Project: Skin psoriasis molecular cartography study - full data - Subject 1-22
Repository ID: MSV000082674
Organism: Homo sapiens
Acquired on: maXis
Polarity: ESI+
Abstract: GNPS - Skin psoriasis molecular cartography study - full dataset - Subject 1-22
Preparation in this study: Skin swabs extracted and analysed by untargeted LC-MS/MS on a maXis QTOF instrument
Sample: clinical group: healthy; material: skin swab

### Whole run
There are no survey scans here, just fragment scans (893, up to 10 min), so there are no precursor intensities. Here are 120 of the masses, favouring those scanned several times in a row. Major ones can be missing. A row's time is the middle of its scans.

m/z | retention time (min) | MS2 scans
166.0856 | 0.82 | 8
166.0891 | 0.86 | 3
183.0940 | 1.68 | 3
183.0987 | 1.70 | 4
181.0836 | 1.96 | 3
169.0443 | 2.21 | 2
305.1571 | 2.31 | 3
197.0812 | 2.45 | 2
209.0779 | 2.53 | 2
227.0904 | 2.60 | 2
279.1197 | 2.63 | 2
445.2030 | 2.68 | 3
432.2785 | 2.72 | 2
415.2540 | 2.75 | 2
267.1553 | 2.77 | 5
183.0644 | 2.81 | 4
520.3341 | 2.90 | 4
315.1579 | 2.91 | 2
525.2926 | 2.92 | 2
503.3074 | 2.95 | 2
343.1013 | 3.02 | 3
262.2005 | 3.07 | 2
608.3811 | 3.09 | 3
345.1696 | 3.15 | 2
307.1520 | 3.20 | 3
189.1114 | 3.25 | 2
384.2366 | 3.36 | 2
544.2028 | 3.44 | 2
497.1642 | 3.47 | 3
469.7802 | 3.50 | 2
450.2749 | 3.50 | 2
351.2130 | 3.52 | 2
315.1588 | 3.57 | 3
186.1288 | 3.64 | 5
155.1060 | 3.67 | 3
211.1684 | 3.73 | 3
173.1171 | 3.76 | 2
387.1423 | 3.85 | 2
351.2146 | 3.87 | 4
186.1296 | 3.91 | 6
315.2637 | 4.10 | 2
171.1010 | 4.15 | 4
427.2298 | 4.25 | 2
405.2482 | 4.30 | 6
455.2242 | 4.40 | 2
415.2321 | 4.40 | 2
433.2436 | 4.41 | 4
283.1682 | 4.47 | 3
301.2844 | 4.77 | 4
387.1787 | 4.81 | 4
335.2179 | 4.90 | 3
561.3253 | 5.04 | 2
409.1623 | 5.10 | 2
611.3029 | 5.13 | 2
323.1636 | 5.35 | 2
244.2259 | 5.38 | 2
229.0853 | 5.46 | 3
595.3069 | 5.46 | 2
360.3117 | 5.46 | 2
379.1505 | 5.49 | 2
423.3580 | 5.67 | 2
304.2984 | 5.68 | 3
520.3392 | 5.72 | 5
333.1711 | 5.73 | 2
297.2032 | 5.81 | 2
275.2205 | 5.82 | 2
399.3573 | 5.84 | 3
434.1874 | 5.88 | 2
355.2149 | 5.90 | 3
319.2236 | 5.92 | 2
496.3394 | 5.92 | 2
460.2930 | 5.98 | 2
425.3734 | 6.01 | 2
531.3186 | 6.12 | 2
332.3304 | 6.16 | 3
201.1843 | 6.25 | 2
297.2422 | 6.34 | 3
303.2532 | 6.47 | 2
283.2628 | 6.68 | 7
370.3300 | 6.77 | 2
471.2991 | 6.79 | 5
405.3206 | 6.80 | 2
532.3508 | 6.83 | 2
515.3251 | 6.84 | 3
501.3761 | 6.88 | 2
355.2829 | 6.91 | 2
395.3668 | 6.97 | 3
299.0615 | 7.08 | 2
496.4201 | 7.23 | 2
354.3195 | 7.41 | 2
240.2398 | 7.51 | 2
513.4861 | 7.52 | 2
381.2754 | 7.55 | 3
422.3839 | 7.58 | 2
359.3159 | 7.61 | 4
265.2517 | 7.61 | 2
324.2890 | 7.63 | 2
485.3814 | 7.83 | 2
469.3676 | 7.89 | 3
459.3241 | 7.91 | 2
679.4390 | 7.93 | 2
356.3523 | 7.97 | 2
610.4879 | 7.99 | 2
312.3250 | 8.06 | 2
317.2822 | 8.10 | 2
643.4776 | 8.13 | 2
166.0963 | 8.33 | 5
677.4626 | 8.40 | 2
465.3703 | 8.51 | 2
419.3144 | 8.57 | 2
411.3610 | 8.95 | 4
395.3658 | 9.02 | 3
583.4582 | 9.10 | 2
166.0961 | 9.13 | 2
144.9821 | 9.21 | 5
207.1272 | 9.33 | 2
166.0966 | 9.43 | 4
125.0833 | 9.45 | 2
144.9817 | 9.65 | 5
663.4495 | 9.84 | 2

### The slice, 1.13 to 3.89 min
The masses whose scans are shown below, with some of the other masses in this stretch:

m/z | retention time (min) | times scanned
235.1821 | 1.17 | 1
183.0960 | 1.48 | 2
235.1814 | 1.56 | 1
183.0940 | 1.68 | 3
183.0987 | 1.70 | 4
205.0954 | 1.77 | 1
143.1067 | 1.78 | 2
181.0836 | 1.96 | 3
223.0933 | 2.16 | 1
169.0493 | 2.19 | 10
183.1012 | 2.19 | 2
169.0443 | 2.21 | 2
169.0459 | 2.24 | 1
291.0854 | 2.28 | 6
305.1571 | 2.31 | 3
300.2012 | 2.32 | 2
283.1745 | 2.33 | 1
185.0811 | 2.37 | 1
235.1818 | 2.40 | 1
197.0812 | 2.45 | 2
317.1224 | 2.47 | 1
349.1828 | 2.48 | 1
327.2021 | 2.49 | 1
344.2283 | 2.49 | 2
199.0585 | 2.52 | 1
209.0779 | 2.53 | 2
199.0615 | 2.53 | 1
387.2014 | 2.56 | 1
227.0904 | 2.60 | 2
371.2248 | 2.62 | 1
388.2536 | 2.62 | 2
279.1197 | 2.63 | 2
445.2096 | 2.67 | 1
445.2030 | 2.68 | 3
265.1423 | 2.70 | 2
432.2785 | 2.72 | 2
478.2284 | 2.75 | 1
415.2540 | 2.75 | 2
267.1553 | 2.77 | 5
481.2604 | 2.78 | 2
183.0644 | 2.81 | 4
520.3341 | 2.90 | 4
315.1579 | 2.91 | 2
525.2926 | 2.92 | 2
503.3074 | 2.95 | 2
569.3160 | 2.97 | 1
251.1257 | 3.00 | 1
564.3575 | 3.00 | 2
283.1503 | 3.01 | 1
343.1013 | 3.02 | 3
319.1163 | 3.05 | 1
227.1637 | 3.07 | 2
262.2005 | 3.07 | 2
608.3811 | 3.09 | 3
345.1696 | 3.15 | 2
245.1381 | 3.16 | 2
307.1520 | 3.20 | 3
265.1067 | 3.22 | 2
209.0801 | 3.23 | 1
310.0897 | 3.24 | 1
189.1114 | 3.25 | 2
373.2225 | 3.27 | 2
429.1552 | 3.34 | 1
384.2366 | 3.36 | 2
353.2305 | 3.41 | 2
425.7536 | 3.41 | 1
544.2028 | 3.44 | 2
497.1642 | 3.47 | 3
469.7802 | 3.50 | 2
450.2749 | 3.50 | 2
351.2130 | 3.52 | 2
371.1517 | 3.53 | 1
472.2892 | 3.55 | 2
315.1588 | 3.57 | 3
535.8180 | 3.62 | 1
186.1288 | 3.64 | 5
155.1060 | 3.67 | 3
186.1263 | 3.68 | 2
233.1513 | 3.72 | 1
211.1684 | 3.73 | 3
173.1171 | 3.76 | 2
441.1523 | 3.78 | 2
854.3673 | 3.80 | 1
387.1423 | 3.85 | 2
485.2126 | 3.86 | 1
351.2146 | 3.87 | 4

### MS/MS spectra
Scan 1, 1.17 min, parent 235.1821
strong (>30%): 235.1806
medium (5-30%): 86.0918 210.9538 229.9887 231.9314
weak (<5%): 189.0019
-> Ion formula probably C14H23N2O+. A better scan would help confirm this.

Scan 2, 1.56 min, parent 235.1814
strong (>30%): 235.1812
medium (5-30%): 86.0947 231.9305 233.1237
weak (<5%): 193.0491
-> Ion formula probably C14H23N2O+. A better scan would help confirm this.

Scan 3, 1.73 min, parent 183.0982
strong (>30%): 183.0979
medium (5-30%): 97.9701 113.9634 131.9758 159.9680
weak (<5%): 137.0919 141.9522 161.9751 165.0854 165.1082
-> Ion formula probably C6H11N6O+. A better scan would help confirm this.

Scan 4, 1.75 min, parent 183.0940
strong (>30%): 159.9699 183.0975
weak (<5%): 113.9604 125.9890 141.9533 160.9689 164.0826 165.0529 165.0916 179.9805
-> Reads as inorganic or metal-containing ion. A better scan would help confirm this. Estimated probability 0.74.

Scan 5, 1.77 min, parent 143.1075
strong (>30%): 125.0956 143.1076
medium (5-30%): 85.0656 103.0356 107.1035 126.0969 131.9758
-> Likely formula C8H14O2 ([M+H]+, ion C8H15O2+). Estimated probability 0.73.
Assigned peaks:
  m/z 85.0656 C5H9O+
  m/z 125.0956 C8H13O+
  m/z 143.1076 C8H15O2+ (precursor)

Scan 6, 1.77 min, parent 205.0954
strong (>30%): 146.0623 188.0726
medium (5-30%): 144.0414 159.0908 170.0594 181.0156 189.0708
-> Ion formula probably C11H13N2O2+. A better scan would help confirm this.

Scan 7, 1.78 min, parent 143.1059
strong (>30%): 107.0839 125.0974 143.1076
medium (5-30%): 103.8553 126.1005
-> Ion formula probably C8H15O2+. A better scan would help confirm this.

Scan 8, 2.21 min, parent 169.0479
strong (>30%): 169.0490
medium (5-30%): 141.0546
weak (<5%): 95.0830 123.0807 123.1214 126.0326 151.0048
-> [M+H]+ of C8H8O4; best candidate, uncertain: 2,6-Dimethoxyquinone, COC1=CC(=O)C=C(OC)C1=O. A better scan would help confirm this. Estimated probability 0.64.
Structure candidates for C8H8O4 [M+H]+, most likely first:
  2,6-Dimethoxyquinone, COC1=CC(=O)C=C(OC)C1=O (64%)
  2,5-Dimethoxy-1,4-benzoquinone, COC1=CC(=O)C(OC)=CC1=O (7%)
  3,5-dimethoxycyclohexa-3,5-diene-1,2-dione, COC1=CC(=O)C(=O)C(OC)=C1 (3%)
  4,5-dimethoxycyclohexa-3,5-diene-1,2-dione, COC1=CC(=O)C(=O)C=C1OC (3%)
  none of these (23%)
Assigned peaks:
  m/z 141.0546 C7H9O3+
  m/z 169.0490 C8H9O4+ (precursor)

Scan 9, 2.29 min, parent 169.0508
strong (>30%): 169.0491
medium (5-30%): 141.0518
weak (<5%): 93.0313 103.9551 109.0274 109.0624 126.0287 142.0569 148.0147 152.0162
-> The ion is C8H9O4+. A better scan would help confirm this.

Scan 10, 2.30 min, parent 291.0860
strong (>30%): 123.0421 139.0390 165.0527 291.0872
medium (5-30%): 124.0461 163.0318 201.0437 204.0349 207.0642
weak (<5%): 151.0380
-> The ion is C15H15O6+. A better scan would help confirm this.

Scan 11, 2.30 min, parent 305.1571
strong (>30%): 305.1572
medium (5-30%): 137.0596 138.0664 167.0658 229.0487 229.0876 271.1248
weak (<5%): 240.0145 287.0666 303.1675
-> The ion is C12H26NaO7+. Another ion of the same compound would help confirm this.

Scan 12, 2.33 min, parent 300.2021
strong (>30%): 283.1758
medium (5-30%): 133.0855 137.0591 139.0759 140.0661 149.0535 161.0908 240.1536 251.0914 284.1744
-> [M+NH4]+ of C12H26O7, probably Hexaethylene glycol, OCCOCCOCCOCCOCCOCCO. Estimated probability 0.88. Class: Organooxygen compounds. A better scan would help confirm this.
Structure candidates for C12H26O7 [M+NH4]+, most likely first:
  Hexaethylene glycol, OCCOCCOCCOCCOCCOCCO (88%)
  none of these (12%)
Assigned peaks:
  m/z 133.0855 C6H13O3+ from *CCOCCOCCO
  m/z 137.0591 C8H9O2+
  m/z 139.0759 C8H11O2+
  m/z 283.1758 C12H27O7+

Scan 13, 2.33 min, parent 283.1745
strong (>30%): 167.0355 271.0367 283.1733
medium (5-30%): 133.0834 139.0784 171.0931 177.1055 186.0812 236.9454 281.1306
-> Appears at about the same time as scan 12, and the two masses fit one molecule, C12H26O7, as [M+NH4]+ there and [M+H]+ here. So this ion is probably C12H27O7+.

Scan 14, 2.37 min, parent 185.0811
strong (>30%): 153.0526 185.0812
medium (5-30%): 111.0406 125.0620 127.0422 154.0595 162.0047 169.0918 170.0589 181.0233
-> Likely formula C9H12O4 ([M+H]+, ion C9H13O4+). Much of the strong signal is not assigned to this ion.

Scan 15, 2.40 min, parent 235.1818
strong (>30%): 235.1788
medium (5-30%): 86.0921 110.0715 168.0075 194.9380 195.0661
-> Ion formula probably C14H23N2O+. A better scan would help confirm this.

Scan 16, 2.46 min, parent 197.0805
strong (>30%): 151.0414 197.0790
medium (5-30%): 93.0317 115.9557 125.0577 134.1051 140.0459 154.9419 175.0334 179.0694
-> Likely formula C10H12O4 ([M+H]+, ion C10H13O4+).

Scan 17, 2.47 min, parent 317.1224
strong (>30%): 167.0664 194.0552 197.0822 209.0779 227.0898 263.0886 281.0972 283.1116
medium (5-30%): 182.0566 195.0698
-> Ion formula probably C14H21O8+. Much of the strong signal is not assigned to this ion.

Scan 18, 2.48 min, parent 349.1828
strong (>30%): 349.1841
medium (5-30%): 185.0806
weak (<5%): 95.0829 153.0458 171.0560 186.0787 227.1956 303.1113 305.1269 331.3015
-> [M+Na]+ of C14H30O8; best candidate, uncertain: heptaethylene glycol, OCCOCCOCCOCCOCCOCCOCCO. Estimated probability 0.70. Class: Organooxygen compounds. Another ion of the same compound would help confirm this.
Assigned peaks:
  m/z 185.0806 C9H13O4+
  m/z 349.1841 C14H30NaO8+ (precursor)

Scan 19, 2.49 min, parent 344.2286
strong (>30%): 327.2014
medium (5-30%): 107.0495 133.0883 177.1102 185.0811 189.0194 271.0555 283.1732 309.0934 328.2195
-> Appears at about the same time as scan 18, and together they fit one molecule, C14H30O8, as [M+Na]+ there and [M+NH4]+ here. [M+NH4]+ of C14H30O8, probably heptaethylene glycol, OCCOCCOCCOCCOCCOCCOCCO. Estimated probability 0.90. Class: Organooxygen compounds. A better scan would help confirm this.
Structure candidates for C14H30O8 [M+NH4]+, most likely first:
  heptaethylene glycol, OCCOCCOCCOCCOCCOCCOCCO (90%)
  none of these (10%)
Assigned peaks:
  m/z 107.0495 C7H7O+
  m/z 185.0811 C9H13O4+
  m/z 283.1732 C12H27O7+ from *OCCOCCOCCOCCOCCOCCO
  m/z 327.2014 C14H31O8+

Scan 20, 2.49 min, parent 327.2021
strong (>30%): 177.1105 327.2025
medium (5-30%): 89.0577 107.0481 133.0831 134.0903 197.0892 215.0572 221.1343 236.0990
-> Elutes with scan 19, and together they fit one molecule, C14H30O8, as [M+NH4]+ there and [M+H]+ here. The ion is then C14H31O8+.

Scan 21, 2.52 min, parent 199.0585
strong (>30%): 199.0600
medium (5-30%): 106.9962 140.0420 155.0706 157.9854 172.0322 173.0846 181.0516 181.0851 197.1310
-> The ion is C9H11O5+. A better scan would help confirm this.

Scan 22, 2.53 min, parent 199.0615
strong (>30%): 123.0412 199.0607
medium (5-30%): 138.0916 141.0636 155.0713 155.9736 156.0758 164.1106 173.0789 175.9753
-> The ion is C9H11O5+. A better scan would help confirm this.

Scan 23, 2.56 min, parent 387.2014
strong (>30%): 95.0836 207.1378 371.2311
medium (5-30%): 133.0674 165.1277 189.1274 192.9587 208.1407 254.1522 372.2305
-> Likely formula C19H30O8 ([M+H]+, ion C19H31O8+). Much of the strong signal is not assigned to this ion.

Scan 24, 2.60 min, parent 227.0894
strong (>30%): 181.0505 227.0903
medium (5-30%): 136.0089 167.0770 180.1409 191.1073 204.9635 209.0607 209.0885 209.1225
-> The ion is C11H15O5+. A better scan would help confirm this.

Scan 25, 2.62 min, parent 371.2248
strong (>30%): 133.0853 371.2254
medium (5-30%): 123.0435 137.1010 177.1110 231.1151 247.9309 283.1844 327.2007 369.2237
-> The ion is C16H35O9+. A better scan would help confirm this. Estimated probability 0.93.
Assigned peaks:
  m/z 123.0435 C7H7O2+
  m/z 133.0853 C6H13O3+
  m/z 177.1110 C8H17O4+
  m/z 327.2007 C14H31O8+

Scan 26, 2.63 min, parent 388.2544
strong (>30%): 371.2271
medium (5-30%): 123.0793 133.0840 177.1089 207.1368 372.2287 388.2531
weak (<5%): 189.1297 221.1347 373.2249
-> [M+NH4]+ of C16H34O9, probably Octaethylene glycol, OCCOCCOCCOCCOCCOCCOCCOCCO. Estimated probability 0.85. Class: Organooxygen compounds. A better scan would help confirm this.
Structure candidates for C16H34O9 [M+NH4]+, most likely first:
  Octaethylene glycol, OCCOCCOCCOCCOCCOCCOCCOCCO (85%)
  none of these (15%)
Assigned peaks:
  m/z 123.0793 C8H11O+
  m/z 207.1368 C13H19O2+
  m/z 371.2271 C16H35O9+

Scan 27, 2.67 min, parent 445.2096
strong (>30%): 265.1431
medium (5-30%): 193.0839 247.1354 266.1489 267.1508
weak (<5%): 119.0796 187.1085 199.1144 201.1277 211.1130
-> Likely formula C21H32O10 ([M+H]+, ion C21H33O10+). A better scan would help confirm this. Estimated probability 0.78.
Structure candidates for C21H32O10 [M+H]+, most likely first:
  dihydrophaseic acid 4-O-glucoside, CC(C=CC1(O)C2(C)COC1(C)CC(OC1OC(CO)C(O)C(O)C1O)C2)=CC(=O)O (25%)
  none of these (75%)
Assigned peaks:
  m/z 201.1277 C14H17O+
  m/z 211.1130 C15H15O+
  m/z 265.1431 C15H21O4+

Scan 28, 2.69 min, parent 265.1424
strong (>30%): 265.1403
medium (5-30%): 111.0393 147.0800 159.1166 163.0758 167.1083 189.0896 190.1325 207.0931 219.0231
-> Small ions: 159.1166 C12H15+.

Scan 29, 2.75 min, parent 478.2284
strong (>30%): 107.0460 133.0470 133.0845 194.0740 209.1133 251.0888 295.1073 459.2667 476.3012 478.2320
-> Ion formula probably C21H36NO11+. A better scan would help confirm this. Much of the strong signal is not assigned to this ion.

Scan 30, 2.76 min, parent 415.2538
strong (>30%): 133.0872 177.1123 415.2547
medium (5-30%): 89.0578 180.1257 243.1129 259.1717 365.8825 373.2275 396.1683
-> The ion is C18H39O10+.

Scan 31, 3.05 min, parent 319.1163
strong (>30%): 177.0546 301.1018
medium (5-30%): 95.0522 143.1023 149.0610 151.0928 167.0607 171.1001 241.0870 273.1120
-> Ion formula probably C17H19O6+. A better scan would help confirm this.

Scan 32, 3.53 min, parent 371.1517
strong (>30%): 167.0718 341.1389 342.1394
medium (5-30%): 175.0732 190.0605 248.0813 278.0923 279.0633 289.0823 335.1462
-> Ion formula probably C21H23O6+. A better scan would help confirm this. Much of the strong signal is not assigned to this ion.

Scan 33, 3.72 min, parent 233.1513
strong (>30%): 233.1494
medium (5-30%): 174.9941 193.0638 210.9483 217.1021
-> Ion formula probably C13H22NaO2+. Another ion of the same compound would help confirm this.

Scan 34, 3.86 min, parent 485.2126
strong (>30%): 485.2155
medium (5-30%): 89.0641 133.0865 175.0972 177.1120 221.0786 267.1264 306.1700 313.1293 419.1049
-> Ion formula probably C25H34NaO8+. Another ion of the same compound would help confirm this.

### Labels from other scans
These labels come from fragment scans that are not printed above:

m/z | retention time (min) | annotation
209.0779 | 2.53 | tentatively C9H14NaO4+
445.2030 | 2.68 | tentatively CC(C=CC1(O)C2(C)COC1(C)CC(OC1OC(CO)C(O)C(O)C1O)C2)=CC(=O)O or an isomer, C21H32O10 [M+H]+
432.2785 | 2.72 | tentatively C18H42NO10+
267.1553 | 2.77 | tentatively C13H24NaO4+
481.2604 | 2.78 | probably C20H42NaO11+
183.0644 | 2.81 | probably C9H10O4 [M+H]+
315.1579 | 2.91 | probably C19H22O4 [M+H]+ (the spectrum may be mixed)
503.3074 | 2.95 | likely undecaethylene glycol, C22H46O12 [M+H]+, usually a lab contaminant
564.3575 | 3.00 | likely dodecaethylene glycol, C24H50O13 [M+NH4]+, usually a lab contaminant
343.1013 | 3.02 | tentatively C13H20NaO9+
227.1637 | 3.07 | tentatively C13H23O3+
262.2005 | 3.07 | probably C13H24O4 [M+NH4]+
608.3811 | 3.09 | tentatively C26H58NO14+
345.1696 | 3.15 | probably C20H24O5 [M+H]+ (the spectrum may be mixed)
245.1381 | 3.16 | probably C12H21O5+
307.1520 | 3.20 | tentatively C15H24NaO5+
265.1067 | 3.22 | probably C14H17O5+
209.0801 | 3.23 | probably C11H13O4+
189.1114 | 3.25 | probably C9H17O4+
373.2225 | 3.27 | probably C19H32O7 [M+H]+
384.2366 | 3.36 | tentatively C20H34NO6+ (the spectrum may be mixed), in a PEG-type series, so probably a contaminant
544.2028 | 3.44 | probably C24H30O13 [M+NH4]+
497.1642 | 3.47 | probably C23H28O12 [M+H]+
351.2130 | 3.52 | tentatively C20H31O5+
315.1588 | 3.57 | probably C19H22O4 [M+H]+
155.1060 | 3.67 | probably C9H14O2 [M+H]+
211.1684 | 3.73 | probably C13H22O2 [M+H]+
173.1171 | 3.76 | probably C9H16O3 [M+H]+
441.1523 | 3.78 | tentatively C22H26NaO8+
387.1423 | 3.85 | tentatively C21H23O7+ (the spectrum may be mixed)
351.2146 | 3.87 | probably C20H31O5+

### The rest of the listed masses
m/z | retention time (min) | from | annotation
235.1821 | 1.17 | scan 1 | tentatively C14H23N2O+
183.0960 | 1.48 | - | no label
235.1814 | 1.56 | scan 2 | tentatively C14H23N2O+
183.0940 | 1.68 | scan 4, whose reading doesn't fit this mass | no label
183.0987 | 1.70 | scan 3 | tentatively C6H11N6O+
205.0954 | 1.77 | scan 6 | tentatively C11H13N2O2+
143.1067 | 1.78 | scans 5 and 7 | probably C8H14O2 [M+H]+
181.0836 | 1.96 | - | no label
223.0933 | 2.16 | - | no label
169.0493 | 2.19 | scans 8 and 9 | tentatively 2,6-Dimethoxyquinone, C8H8O4 [M+H]+
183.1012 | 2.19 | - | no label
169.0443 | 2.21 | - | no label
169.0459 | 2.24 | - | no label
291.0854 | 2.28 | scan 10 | probably C15H15O6+
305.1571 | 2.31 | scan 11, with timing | probably [M+Na]+ of the molecule that gives 300.2012 (likely Hexaethylene glycol), usually a lab contaminant
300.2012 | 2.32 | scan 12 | likely Hexaethylene glycol, C12H26O7 [M+NH4]+, usually a lab contaminant
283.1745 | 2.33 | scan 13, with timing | probably [M+H]+ of the molecule that gives 300.2012 (likely Hexaethylene glycol), usually a lab contaminant
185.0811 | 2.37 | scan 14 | probably C9H12O4 [M+H]+ (the spectrum may be mixed)
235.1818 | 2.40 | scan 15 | tentatively C14H23N2O+
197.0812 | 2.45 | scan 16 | probably C10H12O4 [M+H]+
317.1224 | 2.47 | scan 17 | tentatively C14H21O8+ (the spectrum may be mixed)
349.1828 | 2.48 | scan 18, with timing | probably [M+Na]+ of the molecule that gives 344.2283 (likely heptaethylene glycol), usually a lab contaminant
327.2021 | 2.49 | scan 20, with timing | probably [M+H]+ of the molecule that gives 344.2283 (likely heptaethylene glycol), usually a lab contaminant
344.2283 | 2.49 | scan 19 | likely heptaethylene glycol, C14H30O8 [M+NH4]+, usually a lab contaminant
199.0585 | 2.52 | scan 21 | probably C9H11O5+
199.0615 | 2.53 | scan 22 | probably C9H11O5+
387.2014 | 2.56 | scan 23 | probably C19H30O8 [M+H]+ (the spectrum may be mixed)
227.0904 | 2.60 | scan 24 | probably C11H15O5+
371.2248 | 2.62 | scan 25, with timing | probably [M+H]+ of the molecule that gives 388.2536 (likely Octaethylene glycol), usually a lab contaminant
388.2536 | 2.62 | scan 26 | likely Octaethylene glycol, C16H34O9 [M+NH4]+, usually a lab contaminant
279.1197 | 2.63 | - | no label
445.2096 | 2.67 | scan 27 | probably C21H32O10 [M+H]+
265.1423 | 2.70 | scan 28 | no label
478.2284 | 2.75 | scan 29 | tentatively C21H36NO11+ (the spectrum may be mixed)
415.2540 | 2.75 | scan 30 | probably C18H39O10+
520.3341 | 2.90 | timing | probably [M+NH4]+ of the molecule that gives 503.3074 (likely undecaethylene glycol), usually a lab contaminant
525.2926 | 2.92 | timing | probably [M+Na]+ of the molecule that gives 503.3074 (likely undecaethylene glycol), usually a lab contaminant
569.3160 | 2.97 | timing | probably [M+Na]+ of the molecule that gives 564.3575 (likely dodecaethylene glycol), usually a lab contaminant
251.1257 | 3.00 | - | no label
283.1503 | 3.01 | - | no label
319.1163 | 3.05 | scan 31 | tentatively C17H19O6+
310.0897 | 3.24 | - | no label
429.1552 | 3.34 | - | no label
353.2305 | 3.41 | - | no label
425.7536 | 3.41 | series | probably an ethoxylated polymer, in a series 44.026 Da apart in neutral mass
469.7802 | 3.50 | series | probably an ethoxylated polymer, in a series 44.026 Da apart in neutral mass
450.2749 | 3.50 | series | probably an ethoxylated polymer, in a series 44.026 Da apart in neutral mass
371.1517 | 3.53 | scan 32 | tentatively C21H23O6+ (the spectrum may be mixed)
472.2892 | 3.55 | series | probably an ethoxylated polymer, in a series 44.026 Da apart in neutral mass
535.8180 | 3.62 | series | probably an ethoxylated polymer, in a series 44.026 Da apart in neutral mass
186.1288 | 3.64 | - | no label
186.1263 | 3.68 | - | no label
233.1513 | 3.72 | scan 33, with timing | probably [M+Na]+ of the molecule that gives 211.1684 (C13H22O2)
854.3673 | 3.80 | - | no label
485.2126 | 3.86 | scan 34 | tentatively C25H34NaO8+

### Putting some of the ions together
- At 2.32 min, 3 masses probably come from one molecule, likely Hexaethylene glycol (C12H26O7), usually a lab contaminant: 300.2012 [M+NH4]+, 283.1745 [M+H]+ and 305.1571 [M+Na]+.
- At 2.49 min, 3 masses probably come from one molecule, likely heptaethylene glycol (C14H30O8), usually a lab contaminant: 344.2283 [M+NH4]+, 327.2021 [M+H]+ and 349.1828 [M+Na]+.
- At 2.62 min, 2 masses probably come from one molecule, likely Octaethylene glycol (C16H34O9), usually a lab contaminant: 388.2536 [M+NH4]+ and 371.2248 [M+H]+.
- At 2.95 min, 3 masses probably come from one molecule, likely undecaethylene glycol (C22H46O12), usually a lab contaminant: 503.3074 [M+H]+, 525.2926 [M+Na]+ and 520.3341 [M+NH4]+.
- At 3.00 min, 2 masses probably come from one molecule, likely dodecaethylene glycol (C24H50O13), usually a lab contaminant: 564.3575 [M+NH4]+ and 569.3160 [M+Na]+.
- At 3.73 min, 2 masses probably come from one molecule, C13H22O2: 211.1684 [M+H]+ and 233.1513 [M+Na]+.